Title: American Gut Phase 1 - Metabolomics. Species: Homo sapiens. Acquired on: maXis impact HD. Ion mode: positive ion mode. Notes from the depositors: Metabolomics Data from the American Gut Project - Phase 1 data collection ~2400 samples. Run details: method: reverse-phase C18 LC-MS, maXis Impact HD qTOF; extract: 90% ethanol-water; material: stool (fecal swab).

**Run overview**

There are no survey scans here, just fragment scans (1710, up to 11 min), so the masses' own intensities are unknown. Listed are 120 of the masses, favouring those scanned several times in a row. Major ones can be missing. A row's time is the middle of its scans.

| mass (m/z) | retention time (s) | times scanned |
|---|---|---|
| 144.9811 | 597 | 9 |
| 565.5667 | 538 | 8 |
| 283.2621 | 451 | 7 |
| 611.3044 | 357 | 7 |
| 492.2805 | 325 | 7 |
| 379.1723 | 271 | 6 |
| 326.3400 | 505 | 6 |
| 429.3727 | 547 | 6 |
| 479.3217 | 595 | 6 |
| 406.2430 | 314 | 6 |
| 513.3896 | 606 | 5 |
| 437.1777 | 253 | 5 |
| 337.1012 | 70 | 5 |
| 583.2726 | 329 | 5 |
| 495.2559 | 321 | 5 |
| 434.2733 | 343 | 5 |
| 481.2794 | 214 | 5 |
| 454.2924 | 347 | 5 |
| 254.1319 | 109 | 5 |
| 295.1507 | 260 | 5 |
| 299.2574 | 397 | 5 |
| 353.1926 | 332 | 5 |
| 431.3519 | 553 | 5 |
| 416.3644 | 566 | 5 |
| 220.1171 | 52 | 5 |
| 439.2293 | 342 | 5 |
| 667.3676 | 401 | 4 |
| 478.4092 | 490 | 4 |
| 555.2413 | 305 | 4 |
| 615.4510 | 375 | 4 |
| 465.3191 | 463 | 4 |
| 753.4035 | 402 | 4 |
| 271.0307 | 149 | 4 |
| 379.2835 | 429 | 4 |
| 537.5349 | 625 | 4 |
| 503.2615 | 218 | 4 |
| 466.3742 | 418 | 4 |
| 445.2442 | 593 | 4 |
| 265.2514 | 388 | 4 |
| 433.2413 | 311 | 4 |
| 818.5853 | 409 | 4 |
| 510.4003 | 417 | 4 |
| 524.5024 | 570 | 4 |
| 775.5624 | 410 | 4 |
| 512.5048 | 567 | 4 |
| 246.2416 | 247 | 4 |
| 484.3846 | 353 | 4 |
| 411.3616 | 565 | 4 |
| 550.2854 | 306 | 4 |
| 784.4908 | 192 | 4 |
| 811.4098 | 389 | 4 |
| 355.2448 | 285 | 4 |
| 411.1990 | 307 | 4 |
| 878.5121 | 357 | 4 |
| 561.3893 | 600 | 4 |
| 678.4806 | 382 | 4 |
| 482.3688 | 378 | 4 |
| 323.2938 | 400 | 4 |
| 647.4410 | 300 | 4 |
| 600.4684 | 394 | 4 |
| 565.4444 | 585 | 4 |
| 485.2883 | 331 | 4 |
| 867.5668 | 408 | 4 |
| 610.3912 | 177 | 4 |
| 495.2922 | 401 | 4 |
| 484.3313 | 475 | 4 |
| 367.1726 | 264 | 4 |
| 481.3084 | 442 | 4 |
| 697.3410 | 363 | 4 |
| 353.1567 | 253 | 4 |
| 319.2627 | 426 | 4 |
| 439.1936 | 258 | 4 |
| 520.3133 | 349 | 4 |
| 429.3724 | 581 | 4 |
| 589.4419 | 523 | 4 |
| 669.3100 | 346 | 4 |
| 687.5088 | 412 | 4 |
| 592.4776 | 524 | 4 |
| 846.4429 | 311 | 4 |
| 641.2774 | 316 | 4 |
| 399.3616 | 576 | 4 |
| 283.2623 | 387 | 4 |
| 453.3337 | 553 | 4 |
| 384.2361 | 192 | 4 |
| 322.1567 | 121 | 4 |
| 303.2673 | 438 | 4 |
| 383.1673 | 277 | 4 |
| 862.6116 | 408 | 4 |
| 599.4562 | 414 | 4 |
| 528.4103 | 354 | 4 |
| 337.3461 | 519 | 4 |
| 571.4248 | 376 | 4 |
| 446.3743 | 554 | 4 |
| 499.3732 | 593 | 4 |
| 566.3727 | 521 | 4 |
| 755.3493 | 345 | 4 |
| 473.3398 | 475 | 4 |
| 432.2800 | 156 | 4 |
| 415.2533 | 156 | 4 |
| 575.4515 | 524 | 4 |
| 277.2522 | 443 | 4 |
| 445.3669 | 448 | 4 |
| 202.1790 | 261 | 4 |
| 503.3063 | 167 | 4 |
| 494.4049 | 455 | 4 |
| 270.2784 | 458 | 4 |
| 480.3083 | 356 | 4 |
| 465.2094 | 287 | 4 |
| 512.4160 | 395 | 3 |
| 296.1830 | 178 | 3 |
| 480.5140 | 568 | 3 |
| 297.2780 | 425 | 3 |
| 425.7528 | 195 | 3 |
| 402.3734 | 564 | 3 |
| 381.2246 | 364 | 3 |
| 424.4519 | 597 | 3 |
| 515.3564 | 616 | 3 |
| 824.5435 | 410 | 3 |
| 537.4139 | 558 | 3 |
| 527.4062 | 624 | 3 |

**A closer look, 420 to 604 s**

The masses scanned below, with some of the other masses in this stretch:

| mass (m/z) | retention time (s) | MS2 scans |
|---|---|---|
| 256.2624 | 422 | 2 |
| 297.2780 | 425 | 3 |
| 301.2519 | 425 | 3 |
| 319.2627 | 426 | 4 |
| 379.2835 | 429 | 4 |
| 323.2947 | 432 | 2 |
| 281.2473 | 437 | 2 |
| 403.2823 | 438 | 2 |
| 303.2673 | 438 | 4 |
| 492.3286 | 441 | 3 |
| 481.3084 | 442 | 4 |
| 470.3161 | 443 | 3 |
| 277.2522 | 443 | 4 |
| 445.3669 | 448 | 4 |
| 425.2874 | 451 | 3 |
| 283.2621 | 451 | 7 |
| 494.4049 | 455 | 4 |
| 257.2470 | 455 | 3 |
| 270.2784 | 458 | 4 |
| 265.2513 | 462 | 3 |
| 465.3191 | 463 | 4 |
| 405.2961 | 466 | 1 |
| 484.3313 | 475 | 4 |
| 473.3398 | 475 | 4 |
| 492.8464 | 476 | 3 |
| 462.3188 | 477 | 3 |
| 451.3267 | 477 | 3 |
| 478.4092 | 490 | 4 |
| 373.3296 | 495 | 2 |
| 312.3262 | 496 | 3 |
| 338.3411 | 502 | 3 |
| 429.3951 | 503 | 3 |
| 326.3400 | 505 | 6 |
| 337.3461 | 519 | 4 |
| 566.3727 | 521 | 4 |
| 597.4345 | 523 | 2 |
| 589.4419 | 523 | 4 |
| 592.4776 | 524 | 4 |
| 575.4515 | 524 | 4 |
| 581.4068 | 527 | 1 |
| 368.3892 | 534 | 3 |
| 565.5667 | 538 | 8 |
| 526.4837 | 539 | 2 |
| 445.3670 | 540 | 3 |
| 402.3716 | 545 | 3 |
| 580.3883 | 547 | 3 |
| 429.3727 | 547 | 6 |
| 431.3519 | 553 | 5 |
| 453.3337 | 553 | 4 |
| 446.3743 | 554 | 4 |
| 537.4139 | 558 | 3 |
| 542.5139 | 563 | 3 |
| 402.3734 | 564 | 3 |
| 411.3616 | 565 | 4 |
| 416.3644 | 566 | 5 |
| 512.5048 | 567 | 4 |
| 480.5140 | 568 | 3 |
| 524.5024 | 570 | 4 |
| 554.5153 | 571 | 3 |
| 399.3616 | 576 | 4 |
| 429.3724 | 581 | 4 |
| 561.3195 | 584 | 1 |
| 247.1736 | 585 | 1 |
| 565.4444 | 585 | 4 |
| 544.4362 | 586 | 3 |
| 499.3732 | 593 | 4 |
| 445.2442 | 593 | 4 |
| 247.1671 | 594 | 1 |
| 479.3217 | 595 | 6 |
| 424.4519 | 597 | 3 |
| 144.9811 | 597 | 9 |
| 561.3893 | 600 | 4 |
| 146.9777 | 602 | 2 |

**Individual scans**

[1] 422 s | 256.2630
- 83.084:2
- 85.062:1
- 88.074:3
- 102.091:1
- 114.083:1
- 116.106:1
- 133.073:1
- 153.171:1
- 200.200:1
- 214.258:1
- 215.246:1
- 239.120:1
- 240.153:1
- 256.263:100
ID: Ion C16H34NO+, likely [M+H]+ of C16H33NO; structure open.

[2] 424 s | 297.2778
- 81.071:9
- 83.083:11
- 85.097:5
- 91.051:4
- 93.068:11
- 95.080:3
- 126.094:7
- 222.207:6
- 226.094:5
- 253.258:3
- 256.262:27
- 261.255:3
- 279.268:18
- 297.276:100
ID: Ion formula C19H37O2+; adduct and structure open. This scan alone may not settle the call.

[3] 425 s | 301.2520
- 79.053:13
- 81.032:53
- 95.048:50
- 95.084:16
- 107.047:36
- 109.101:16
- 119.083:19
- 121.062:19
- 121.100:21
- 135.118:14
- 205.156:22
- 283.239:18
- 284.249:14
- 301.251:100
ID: Ion formula C21H33O+; adduct and structure open. This scan alone may not settle the call.

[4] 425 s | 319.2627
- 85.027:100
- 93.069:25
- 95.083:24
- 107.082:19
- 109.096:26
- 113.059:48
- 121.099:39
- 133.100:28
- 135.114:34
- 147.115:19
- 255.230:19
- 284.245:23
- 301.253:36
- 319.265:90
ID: Ion formula C21H35O2+; adduct and structure open. Some main peaks are unassigned, so the spectrum may be mixed.

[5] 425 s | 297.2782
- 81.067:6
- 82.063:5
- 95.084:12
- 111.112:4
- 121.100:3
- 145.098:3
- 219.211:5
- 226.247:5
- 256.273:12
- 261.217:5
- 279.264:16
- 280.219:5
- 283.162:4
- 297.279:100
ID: Ion C19H37O2+, likely [M+H]+ of C19H36O2; structure open.

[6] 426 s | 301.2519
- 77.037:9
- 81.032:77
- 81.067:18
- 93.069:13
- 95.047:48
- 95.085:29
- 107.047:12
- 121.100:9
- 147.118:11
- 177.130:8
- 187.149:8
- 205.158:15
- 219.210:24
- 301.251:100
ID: Tentative composition C21H33O+. This scan alone may not settle the call.

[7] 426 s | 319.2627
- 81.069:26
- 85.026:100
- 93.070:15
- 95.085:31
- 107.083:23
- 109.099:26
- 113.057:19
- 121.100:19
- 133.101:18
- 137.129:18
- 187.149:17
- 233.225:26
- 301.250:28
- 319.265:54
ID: Ion formula C21H35O2+; adduct and structure open.

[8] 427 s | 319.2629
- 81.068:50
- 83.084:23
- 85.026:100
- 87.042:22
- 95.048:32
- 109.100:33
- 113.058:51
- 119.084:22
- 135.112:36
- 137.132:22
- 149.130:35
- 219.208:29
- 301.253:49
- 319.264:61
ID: Ion formula C21H35O2+; adduct and structure open. This scan alone may not settle the call. Some main peaks are unassigned, so the spectrum may be mixed.

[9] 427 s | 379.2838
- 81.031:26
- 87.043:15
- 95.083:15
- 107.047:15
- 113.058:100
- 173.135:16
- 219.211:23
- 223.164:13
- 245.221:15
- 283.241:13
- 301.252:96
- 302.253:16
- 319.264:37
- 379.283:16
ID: Ion formula C23H39O4+; adduct and structure open. This scan alone may not settle the call. Some main peaks are unassigned, so the spectrum may be mixed.

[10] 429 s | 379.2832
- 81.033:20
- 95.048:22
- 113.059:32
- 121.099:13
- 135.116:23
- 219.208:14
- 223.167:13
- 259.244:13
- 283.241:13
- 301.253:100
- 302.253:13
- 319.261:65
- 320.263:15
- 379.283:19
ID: Ion C23H39O4+, likely [M+H]+ of C23H38O4; structure open.
Structure candidates for C23H38O4 [M+H]+, most likely first:
- 0.51 Persenone A, CCCCCC=CCC=CCCCCCC=CC(=O)CC(O)COC(C)=O
- 0.49 not listed
Annotated peaks:
- 379.283 C23H39O4+ (precursor)
- 319.261 C21H35O2+ (C2H4O2 lost)
- 301.253 C21H33O+ (C2H6O3 lost)
- 283.241 C21H31+
- 135.116 C10H15+
- 113.059 C6H9O2+
- 81.033 C5H5O+

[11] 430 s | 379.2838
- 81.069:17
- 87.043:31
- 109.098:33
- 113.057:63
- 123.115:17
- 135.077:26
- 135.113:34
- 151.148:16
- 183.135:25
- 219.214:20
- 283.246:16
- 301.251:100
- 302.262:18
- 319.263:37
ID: Ion formula C23H39O4+; adduct and structure open. Some main peaks are unassigned, so the spectrum may be mixed.

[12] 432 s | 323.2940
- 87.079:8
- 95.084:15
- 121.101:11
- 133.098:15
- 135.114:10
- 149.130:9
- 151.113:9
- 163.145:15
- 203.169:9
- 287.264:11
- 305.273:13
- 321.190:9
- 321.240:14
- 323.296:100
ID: Tentative composition C21H39O2+. This scan alone may not settle the call.

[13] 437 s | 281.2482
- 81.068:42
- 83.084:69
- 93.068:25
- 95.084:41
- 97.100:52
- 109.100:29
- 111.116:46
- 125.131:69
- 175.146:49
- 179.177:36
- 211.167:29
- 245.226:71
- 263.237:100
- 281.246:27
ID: Ion formula C18H33O2+; adduct and structure open. This scan alone may not settle the call.

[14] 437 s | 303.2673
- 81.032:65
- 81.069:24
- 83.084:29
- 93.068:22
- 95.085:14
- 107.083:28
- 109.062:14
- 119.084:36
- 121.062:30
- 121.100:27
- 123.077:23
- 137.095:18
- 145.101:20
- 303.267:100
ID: Ion formula C21H35O+; adduct and structure open. This scan alone may not settle the call.

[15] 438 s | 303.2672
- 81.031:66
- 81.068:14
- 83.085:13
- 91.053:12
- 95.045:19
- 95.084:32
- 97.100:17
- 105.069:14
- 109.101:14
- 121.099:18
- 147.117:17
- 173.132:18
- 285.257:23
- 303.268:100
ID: Ion formula C21H35O+; adduct and structure open. This scan alone may not settle the call.

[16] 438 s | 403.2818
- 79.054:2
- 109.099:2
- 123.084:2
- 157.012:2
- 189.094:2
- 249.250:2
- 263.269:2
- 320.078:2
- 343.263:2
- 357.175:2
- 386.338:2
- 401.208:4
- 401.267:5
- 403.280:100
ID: Tentative composition C23H40NaO4+. This ion alone may not settle the call.

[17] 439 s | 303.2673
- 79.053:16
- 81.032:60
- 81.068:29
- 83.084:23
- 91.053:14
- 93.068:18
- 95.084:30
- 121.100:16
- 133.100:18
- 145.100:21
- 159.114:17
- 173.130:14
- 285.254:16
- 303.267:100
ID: Ion formula C21H35O+; adduct and structure open. This scan alone may not settle the call.

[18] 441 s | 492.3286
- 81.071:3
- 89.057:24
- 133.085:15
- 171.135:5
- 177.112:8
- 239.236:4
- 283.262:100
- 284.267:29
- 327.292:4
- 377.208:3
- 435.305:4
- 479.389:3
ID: Tentative composition C28H46NO6+. This scan alone may not settle the call.
Annotated peaks:
- 283.262 C18H35O2+
- 239.236 C16H31O+

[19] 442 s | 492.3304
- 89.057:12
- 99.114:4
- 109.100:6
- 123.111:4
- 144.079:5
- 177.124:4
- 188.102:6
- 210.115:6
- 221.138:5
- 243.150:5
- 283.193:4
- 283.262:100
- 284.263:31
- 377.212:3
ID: Tentative composition C28H46NO6+. This scan alone may not settle the call.
Annotated peaks:
- 283.262 C18H35O2+
- 109.100 C8H13+

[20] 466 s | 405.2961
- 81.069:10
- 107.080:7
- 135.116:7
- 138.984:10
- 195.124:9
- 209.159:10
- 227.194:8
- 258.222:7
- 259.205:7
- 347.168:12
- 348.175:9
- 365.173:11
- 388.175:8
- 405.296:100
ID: Tentative composition C23H42NaO4+. This ion alone may not settle the call.

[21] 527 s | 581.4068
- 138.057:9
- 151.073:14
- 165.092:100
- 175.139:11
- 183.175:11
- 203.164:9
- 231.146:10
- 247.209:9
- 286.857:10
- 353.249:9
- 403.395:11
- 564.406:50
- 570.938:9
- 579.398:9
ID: By mass alone: 165.092 C10H13O2+.

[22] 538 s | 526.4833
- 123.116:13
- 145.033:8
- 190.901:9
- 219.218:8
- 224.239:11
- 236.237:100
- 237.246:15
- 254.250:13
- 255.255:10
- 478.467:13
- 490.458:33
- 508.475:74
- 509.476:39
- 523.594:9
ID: Ion formula C32H64NO4+; adduct and structure open.
Annotated peaks:
- 508.475 C32H62NO3+ (H2O lost)
- 490.458 C32H60NO2+ (2 H2O lost)
- 236.237 C16H30N+
- 123.116 C9H15+

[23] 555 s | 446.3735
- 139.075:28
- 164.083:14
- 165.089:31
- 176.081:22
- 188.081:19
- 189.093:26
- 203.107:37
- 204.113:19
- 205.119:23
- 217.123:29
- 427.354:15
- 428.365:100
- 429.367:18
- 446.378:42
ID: Ion C27H48N3O2+; neutral C27H47N3O2, RDBE 6; structure open.
Annotated peaks:
- 446.378 C27H48N3O2+ (precursor)
- 428.365 C27H46N3O+ (H2O lost)
- 427.354 C27H45N3O+•
- 217.123 C14H17O2+
- 205.119 C11H15N3O+•
- 204.113 C11H14N3O+
- 203.107 C13H15O2+
- 188.081 C10H10N3O+
- 176.081 C9H10N3O+
- 165.089 C8H11N3O+•
- 164.083 C10H12O2+•
- 139.075 C8H11O2+

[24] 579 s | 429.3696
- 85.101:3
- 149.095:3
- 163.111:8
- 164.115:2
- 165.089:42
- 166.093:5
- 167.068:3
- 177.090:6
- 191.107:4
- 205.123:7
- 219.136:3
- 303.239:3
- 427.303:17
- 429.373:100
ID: Ion formula C29H49O2+; adduct and structure open. This scan alone may not settle the call.

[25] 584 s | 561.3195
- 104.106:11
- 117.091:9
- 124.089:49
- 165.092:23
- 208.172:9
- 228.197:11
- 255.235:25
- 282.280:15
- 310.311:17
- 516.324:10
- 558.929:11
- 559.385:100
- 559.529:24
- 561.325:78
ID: By mass alone: 117.091 C6H13O2+, 104.106 C5H14NO+.

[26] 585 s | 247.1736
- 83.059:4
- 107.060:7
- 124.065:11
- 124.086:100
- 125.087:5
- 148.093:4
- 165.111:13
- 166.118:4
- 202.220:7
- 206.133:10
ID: Not annotated.

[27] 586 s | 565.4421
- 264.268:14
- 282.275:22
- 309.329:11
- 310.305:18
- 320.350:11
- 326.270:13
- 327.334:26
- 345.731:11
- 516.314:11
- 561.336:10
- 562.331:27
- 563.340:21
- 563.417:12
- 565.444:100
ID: Tentative composition C32H62NaO6+. This ion alone may not settle the call.

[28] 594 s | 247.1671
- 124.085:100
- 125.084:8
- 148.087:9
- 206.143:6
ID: Ion formula C12H19N6+; adduct and structure open. This scan alone may not settle the call. Some main peaks are unassigned, so the spectrum may be mixed.

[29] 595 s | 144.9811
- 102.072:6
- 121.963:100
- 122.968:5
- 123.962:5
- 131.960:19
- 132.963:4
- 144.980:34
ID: Reads as inorganic or metal-containing ion.

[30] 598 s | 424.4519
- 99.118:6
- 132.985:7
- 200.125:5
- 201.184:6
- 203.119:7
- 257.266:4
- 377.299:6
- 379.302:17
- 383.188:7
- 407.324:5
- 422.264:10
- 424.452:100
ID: Tentative composition C28H58NO+. This scan alone may not settle the call.

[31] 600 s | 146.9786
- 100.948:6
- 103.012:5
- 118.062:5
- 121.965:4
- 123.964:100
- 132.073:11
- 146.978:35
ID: Reads as inorganic or metal-containing ion.

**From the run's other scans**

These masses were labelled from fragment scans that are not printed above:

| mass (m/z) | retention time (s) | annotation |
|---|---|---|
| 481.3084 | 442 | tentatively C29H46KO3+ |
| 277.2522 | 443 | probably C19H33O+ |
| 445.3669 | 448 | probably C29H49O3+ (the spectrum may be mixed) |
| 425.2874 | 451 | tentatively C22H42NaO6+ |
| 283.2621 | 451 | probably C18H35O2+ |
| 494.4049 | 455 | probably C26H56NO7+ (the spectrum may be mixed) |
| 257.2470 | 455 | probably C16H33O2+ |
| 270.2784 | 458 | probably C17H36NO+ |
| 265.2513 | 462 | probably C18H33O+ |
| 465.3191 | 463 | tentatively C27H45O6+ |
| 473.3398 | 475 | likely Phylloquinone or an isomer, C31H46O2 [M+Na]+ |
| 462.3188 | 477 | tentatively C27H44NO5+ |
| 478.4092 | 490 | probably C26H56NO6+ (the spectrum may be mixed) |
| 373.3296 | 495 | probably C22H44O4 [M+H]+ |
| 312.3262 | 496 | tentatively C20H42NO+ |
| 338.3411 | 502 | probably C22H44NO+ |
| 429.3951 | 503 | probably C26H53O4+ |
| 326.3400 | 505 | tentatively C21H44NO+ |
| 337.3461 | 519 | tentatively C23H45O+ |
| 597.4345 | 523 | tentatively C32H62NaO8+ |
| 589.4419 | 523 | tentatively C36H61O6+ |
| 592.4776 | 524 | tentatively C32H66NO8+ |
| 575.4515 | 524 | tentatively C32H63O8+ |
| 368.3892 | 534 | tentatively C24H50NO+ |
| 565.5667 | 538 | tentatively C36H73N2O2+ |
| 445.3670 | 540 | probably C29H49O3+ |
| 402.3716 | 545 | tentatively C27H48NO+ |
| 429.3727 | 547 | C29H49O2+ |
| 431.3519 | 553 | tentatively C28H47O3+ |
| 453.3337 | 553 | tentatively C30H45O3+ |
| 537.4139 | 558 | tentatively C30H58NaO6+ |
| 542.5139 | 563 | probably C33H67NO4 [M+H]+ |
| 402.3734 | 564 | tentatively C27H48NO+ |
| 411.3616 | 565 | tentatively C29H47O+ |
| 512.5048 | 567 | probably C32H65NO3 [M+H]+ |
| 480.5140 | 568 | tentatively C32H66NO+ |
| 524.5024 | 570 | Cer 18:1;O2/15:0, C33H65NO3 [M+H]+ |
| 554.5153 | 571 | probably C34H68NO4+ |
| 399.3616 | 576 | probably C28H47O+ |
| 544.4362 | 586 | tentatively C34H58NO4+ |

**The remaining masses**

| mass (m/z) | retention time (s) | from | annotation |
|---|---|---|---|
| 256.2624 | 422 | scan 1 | probably C16H33NO [M+H]+ |
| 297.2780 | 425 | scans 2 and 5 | probably C19H36O2 [M+H]+ |
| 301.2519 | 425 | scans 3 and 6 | probably C21H33O+ |
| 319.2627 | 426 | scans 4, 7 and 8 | probably C21H35O2+ (the spectrum may be mixed) |
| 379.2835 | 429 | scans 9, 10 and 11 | probably C23H38O4 [M+H]+ |
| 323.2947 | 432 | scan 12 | tentatively C21H39O2+ |
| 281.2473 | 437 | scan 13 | probably C18H33O2+ |
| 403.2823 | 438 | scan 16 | tentatively C23H40NaO4+ |
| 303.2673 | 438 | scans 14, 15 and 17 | probably C21H35O+ |
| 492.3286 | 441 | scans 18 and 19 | tentatively C28H46NO6+ |
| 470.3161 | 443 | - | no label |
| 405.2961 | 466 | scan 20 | tentatively C23H42NaO4+ |
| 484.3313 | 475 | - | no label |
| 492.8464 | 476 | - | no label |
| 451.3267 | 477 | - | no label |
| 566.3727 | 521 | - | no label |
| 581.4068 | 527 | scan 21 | no label |
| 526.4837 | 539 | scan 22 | C32H64NO4+ |
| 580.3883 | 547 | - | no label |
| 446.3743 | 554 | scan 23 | C27H48N3O2+ |
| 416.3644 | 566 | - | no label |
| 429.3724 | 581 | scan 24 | probably C29H49O2+ |
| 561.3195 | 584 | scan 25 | no label |
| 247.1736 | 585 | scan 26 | no label |
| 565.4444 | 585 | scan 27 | tentatively C32H62NaO6+ |
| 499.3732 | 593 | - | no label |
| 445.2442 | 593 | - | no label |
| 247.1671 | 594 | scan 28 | probably C12H19N6+ (the spectrum may be mixed) |
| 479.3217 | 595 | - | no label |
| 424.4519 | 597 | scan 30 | tentatively C28H58NO+ |
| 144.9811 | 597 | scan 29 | probably an inorganic or metal-containing ion |
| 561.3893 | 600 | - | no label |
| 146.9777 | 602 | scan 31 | probably an inorganic or metal-containing ion |